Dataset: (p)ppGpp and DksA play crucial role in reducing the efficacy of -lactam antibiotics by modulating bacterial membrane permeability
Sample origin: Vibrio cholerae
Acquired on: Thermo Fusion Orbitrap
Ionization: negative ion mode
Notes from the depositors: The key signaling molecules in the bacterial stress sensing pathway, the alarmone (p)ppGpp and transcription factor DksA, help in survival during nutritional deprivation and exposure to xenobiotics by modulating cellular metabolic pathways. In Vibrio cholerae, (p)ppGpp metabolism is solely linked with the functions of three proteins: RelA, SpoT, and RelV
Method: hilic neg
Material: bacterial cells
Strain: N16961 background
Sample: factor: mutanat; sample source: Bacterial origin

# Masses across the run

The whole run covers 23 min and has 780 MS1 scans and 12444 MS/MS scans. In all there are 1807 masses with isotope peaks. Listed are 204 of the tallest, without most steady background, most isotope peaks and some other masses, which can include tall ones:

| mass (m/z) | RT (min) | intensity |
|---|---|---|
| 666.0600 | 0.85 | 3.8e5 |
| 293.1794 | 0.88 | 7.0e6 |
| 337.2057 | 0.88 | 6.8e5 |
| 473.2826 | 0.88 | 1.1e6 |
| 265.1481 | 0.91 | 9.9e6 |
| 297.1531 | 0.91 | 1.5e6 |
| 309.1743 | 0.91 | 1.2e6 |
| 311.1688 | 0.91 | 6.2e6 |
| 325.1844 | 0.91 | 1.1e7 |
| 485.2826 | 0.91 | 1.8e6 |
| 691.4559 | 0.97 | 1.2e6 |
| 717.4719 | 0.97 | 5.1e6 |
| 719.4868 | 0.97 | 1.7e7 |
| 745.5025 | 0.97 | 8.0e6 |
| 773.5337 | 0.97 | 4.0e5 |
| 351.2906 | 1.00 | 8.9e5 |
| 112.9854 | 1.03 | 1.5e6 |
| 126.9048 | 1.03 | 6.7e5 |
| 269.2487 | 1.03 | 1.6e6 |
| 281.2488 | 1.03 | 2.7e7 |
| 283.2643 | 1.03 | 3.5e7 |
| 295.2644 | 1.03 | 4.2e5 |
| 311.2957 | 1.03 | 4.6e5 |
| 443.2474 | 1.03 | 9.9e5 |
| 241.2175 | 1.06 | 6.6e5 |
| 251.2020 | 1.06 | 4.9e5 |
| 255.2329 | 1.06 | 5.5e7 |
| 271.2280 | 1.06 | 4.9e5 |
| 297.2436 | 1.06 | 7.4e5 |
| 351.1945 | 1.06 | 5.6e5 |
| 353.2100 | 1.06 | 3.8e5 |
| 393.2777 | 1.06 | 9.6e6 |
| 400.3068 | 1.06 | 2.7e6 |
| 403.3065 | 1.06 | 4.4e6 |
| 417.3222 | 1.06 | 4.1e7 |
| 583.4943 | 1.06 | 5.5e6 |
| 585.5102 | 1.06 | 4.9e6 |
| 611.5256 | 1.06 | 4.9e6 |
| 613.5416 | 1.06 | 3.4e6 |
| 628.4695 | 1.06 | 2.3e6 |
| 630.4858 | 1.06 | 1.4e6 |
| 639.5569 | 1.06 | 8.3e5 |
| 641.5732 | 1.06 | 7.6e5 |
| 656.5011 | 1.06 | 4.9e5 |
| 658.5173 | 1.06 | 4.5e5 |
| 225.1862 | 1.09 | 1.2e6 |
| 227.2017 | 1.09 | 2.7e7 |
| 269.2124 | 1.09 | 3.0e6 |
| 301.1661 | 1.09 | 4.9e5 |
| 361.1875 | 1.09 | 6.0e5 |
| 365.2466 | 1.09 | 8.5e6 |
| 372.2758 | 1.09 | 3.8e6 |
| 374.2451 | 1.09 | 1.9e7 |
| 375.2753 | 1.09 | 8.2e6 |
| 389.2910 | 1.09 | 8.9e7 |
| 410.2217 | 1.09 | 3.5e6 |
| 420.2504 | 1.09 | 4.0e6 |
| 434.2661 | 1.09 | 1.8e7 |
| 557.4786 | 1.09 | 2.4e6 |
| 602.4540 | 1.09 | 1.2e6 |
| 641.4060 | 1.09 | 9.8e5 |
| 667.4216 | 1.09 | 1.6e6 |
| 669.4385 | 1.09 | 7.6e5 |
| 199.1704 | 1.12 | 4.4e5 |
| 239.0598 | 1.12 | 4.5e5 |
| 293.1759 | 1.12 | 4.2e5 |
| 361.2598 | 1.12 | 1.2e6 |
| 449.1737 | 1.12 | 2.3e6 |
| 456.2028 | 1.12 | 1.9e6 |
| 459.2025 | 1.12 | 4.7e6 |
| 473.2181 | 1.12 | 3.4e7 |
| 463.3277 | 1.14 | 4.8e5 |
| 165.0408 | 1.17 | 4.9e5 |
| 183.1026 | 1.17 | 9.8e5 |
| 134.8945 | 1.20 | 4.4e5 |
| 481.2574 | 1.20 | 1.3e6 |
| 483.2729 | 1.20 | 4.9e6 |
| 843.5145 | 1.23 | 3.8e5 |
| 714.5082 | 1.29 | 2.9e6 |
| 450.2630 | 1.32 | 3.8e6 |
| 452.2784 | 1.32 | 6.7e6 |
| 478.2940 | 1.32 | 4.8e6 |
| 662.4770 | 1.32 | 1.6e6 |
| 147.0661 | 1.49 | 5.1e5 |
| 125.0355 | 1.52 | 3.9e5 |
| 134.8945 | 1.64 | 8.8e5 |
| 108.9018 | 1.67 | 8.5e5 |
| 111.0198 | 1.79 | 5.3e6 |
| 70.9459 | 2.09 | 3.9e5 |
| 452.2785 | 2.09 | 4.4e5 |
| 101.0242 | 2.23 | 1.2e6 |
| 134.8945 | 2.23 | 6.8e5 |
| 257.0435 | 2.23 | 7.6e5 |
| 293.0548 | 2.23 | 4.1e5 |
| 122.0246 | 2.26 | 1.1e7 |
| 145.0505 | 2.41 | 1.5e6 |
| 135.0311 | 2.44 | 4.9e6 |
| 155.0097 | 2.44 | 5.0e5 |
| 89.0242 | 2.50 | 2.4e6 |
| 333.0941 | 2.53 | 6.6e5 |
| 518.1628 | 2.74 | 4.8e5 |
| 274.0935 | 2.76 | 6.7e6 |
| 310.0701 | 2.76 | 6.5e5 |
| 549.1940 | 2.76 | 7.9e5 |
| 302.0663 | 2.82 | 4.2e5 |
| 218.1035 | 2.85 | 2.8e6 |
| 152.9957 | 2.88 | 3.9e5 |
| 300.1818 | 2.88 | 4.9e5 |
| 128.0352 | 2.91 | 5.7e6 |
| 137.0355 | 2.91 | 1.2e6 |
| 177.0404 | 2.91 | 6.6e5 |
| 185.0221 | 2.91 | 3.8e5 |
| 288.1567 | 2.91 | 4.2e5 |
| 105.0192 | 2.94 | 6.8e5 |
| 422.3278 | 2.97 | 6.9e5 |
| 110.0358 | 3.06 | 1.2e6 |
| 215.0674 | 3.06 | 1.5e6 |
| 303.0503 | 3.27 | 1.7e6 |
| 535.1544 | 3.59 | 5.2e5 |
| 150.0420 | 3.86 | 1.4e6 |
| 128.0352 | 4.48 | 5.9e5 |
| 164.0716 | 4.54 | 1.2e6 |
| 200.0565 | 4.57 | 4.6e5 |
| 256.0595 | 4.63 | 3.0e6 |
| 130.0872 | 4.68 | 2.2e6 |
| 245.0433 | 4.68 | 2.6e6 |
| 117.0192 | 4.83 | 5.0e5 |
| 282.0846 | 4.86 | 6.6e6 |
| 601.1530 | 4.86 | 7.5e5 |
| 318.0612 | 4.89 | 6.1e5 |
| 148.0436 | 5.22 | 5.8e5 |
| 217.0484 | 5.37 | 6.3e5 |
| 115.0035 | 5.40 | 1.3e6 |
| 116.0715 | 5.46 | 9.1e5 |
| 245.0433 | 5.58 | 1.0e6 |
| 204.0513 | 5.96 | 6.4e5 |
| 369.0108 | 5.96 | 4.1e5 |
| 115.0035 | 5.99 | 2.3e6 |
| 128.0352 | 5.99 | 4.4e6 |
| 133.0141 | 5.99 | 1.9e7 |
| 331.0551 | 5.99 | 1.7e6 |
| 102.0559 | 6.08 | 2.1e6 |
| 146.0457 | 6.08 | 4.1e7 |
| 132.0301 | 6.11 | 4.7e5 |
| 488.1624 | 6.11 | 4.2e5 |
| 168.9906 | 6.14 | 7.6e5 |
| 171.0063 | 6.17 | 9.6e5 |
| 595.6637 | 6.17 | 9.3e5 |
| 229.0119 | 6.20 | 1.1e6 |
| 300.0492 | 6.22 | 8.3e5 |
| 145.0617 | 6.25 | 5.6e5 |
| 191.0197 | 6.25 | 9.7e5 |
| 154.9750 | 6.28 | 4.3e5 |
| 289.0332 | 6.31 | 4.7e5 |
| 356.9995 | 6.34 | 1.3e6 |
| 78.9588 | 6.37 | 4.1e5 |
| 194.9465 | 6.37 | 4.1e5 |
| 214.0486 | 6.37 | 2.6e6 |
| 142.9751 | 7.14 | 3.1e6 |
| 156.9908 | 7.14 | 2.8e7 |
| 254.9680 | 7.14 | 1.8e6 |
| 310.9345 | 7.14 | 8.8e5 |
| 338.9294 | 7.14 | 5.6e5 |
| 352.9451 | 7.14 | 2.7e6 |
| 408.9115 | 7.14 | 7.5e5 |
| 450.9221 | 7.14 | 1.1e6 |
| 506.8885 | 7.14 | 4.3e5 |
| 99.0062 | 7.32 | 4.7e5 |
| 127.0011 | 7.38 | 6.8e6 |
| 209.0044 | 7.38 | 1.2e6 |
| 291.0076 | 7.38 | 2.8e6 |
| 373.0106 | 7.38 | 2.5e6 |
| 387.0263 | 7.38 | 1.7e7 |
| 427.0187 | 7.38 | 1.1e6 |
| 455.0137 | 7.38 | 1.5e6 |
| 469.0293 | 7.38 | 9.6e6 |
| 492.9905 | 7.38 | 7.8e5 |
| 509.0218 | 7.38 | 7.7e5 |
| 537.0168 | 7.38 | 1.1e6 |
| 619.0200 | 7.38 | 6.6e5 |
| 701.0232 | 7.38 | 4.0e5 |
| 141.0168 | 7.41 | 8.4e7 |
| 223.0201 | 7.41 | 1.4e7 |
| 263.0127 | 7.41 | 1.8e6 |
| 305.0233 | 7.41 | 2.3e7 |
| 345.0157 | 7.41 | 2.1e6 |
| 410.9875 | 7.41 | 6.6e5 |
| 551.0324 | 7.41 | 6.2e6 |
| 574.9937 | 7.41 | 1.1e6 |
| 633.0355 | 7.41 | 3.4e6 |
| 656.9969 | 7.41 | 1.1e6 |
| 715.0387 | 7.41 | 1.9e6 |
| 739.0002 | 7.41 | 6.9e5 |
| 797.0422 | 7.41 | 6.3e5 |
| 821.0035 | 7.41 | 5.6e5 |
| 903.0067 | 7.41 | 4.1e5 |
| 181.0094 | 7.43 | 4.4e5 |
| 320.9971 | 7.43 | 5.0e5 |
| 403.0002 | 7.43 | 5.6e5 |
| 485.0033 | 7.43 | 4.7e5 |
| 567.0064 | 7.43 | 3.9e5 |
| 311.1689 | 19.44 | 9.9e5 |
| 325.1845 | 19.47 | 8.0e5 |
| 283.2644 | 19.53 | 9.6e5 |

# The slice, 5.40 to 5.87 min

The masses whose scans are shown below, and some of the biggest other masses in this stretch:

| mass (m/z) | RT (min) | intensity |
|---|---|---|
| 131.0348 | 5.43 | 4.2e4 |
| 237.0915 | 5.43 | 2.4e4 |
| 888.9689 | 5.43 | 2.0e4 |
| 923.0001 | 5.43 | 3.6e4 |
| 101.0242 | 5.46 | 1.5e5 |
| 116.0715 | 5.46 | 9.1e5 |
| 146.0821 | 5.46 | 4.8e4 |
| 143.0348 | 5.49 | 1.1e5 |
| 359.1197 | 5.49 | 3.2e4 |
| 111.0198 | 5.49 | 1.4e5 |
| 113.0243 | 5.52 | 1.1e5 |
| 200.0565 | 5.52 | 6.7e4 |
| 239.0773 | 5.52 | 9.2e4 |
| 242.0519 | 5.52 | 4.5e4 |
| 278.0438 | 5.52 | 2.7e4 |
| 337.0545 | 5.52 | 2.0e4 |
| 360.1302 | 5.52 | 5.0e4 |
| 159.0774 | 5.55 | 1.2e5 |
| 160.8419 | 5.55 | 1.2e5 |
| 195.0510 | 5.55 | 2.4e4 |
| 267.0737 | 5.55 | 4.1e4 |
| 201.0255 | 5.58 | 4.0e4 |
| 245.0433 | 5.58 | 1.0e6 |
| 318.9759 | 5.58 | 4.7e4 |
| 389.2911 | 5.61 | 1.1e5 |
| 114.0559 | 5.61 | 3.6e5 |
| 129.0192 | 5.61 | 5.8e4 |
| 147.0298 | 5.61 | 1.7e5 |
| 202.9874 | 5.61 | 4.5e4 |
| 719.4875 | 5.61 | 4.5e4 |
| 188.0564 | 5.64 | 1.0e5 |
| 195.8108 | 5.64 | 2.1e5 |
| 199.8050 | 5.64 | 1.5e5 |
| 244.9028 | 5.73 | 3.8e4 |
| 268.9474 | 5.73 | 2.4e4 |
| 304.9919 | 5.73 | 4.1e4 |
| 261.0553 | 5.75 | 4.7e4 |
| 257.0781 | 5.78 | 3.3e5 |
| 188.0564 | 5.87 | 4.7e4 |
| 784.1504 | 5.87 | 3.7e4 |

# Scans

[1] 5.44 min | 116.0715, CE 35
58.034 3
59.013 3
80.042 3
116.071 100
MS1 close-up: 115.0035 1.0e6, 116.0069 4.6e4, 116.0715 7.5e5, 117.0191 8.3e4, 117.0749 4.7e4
Composition C5H10NO2-; not identified further. A better scan would help confirm this.

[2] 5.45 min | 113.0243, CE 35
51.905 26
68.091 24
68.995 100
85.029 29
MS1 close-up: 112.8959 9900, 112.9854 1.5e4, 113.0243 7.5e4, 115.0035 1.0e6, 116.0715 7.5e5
Tentative composition C5H5O3-. Much of the strong signal is not assigned to this ion.

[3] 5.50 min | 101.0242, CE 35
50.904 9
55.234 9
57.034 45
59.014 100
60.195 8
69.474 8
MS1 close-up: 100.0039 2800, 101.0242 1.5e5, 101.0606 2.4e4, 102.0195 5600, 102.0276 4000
Tentative composition C4H5O3-.
Annotated peaks:
- 57.034 C3H5O- (loss of CO2)
- 59.014 C2H3O2- (loss of C2H2O)

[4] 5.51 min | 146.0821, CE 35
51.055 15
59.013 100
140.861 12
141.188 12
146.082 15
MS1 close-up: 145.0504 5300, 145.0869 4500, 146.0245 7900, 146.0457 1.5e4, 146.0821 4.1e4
Ion C6H12NO3-, likely [M-H]- of C6H13NO3; structure open.
Annotated peaks:
- 59.013 C2H3O2- (loss of C4H9NO)
- 146.082 C6H12NO3- (precursor)
Structure candidates for C6H13NO3 [M-H]-, most likely first:
- 4-amino-5-(hydroxymethyl)-2-methyloxolan-3-ol, CC1OC(CO)C(N)C1O: 0.09
- 4-amino-2-(hydroxymethyl)-5-methyloxolan-3-ol, CC1OC(CO)C(O)C1N: 0.05
- none of these: 0.86

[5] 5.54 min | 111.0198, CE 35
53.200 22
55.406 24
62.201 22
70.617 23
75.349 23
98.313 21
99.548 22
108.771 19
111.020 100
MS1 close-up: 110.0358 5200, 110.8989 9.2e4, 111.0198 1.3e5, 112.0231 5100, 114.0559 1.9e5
Tentative composition C4H3N2O2-. A better scan would help confirm this. Much of the strong signal is not assigned to this ion.

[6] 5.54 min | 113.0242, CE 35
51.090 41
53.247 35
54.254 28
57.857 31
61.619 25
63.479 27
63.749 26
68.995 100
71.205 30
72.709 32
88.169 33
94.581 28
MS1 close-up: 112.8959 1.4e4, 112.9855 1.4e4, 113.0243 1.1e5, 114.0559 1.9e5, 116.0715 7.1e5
Composition C5H5O3-; not identified further. A better scan would help confirm this. Much of the strong signal is not assigned to this ion.

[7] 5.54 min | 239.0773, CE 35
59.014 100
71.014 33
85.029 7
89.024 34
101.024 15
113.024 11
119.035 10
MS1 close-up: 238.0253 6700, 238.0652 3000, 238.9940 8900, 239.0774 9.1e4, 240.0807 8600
Composition C8H15O8-; not identified further.
Annotated peaks:
- 59.014 C2H3O2- (loss of C6H12O6)
- 71.014 C3H3O2- (loss of C5H12O6)
- 85.029 C4H5O2- (loss of C4H10O6)
- 89.024 C3H5O3- (loss of C5H10O5)
- 101.024 C4H5O3- (loss of C4H10O5)
- 113.024 C5H5O3-
- 119.035 C4H7O4- (loss of C4H8O4)

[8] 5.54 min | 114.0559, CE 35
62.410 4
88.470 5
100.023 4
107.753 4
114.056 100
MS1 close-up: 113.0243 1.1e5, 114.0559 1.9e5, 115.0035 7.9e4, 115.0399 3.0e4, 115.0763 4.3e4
Tentative composition C5H8NO2-. A better scan would help confirm this.

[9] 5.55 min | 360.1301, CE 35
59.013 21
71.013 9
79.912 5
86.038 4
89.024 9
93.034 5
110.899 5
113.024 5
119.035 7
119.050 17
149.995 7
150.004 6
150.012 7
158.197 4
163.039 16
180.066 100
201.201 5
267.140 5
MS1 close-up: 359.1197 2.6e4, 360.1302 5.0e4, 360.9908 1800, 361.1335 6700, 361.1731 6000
Formula only (level 4): C15H23NO9, [M-H]-.
Annotated peaks:
- 59.013 C2H3O2-
- 71.013 C3H3O2-
- 89.024 C3H5O3-
- 93.034 C6H5O-
- 113.024 C5H5O3-
- 119.035 C4H7O4-
- 119.050 C8H7O-
- 150.004 C3H4NO6-
- 163.039 C9H7O3- (loss of C6H15NO6)
- 180.066 C9H10NO3- (loss of C6H12O6)

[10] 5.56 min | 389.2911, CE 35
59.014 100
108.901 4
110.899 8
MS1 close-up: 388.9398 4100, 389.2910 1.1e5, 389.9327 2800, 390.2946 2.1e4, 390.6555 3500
Tentative composition C21H41O6-.
Annotated peaks:
- 59.014 C2H3O2-

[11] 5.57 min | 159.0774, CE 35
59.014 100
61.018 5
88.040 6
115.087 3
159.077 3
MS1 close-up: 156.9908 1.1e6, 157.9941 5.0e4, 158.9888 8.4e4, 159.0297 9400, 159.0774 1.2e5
Composition C6H11N2O3-; not identified further.
Annotated peaks:
- 59.014 C2H3O2- (loss of C4H8N2O)
- 88.040 C3H6NO2- (loss of C3H5NO)
- 159.077 C6H11N2O3- (precursor)

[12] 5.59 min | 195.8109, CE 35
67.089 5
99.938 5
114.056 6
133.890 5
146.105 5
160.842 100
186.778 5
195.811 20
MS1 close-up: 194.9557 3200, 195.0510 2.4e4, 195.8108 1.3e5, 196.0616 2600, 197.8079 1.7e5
Reads as inorganic or metal-containing ion.

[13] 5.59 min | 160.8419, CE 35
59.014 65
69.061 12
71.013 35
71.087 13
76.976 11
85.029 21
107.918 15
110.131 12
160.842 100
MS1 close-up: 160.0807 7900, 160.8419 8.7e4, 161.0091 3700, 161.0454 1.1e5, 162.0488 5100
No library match. No formula scored well. The spectrum may be mixed.

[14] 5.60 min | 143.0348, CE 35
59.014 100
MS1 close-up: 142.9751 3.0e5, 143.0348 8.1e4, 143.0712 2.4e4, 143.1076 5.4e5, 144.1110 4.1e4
Ion C6H7O4-, likely [M-H]- of C6H8O4; structure open. A better scan would help confirm this. The spectrum may be mixed.
Annotated peaks:
- 59.014 C2H3O2- (loss of C4H4O2)

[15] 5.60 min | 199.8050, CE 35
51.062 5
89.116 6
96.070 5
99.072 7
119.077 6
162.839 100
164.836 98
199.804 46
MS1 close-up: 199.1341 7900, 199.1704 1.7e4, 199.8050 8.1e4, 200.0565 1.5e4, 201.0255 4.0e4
Reads as inorganic or metal-containing ion.

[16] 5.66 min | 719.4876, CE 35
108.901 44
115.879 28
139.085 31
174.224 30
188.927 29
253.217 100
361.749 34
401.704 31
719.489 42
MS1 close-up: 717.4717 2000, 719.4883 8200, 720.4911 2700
Tentative composition C38H72O10P-.

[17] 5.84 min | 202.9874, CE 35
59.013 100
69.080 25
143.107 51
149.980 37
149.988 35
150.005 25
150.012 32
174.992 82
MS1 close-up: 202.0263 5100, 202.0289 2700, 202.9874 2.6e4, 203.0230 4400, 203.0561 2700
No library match. No formula scored well. Neutral losses: CO to 174.992.

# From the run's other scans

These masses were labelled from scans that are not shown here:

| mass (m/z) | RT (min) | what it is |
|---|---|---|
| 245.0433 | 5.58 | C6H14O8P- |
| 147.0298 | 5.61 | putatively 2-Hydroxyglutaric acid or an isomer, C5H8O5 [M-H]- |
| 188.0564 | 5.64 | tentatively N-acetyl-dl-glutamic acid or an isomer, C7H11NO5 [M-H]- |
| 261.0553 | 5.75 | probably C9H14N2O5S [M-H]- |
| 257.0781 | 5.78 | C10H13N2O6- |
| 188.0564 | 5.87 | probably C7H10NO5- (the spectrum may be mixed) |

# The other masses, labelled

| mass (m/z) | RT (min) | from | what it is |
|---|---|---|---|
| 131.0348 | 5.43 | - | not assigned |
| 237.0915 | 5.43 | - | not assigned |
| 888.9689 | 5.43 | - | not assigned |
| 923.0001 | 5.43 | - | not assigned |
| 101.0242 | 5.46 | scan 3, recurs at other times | tentatively C4H5O3- (perhaps background, or a peak's tail) |
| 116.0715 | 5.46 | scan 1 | probably C5H10NO2- |
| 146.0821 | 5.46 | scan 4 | probably C6H13NO3 [M-H]- |
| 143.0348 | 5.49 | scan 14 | probably C6H8O4 [M-H]- (the spectrum may be mixed) |
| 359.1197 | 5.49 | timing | probably [2M-H]- of the molecule that gives 239.0773 (C6H12O6) |
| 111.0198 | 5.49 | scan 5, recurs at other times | tentatively C4H3N2O2- (the spectrum may be mixed) (perhaps background, or a peak's tail) |
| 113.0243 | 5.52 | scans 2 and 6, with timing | C5H5O3-, probably an in-source fragment of the molecule that gives 239.0773 (C6H12O6) |
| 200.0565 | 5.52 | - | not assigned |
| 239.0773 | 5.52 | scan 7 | C8H15O8-, which with 242.0519, 359.1197 and 113.0243 fits [M+CH3COO]- of C6H12O6 |
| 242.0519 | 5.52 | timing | probably [M+NO3]- of the molecule that gives 239.0773 (C6H12O6) |
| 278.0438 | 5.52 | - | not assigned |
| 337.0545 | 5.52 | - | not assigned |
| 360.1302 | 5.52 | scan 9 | probably C15H23NO9 [M-H]- |
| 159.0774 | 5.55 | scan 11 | C6H11N2O3- |
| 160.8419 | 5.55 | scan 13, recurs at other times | not assigned (perhaps background, or a peak's tail) |
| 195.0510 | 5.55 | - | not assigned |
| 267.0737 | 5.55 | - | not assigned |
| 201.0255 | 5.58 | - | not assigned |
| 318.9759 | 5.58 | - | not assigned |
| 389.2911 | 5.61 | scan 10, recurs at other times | tentatively C21H41O6- (perhaps background, or a peak's tail) |
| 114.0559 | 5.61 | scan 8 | tentatively C5H8NO2- |
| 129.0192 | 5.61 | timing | probably [M-H-H2O]- of the molecule that gives 147.0298 (putatively 2-Hydroxyglutaric acid or an isomer) |
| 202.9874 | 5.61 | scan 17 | not assigned |
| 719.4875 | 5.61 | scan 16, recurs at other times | tentatively C38H72O10P- (perhaps background, or a peak's tail) |
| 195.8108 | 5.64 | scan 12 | probably an inorganic or metal-containing ion |
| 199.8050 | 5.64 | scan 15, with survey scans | probably an isotope peak of 197.8079 |
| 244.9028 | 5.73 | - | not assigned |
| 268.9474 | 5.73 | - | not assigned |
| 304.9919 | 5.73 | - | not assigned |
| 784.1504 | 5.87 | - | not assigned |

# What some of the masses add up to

- At 5.52 min, 4 masses probably come from one molecule, C6H12O6: 239.0773 [M+CH3COO]-, 242.0519 [M+NO3]-, 359.1197 [2M-H]- and 113.0243 fragment.
- At 5.61 min, 2 masses probably come from one molecule, putatively 2-Hydroxyglutaric acid or an isomer (C5H8O5): 147.0298 [M-H]- and 129.0192 [M-H-H2O]-.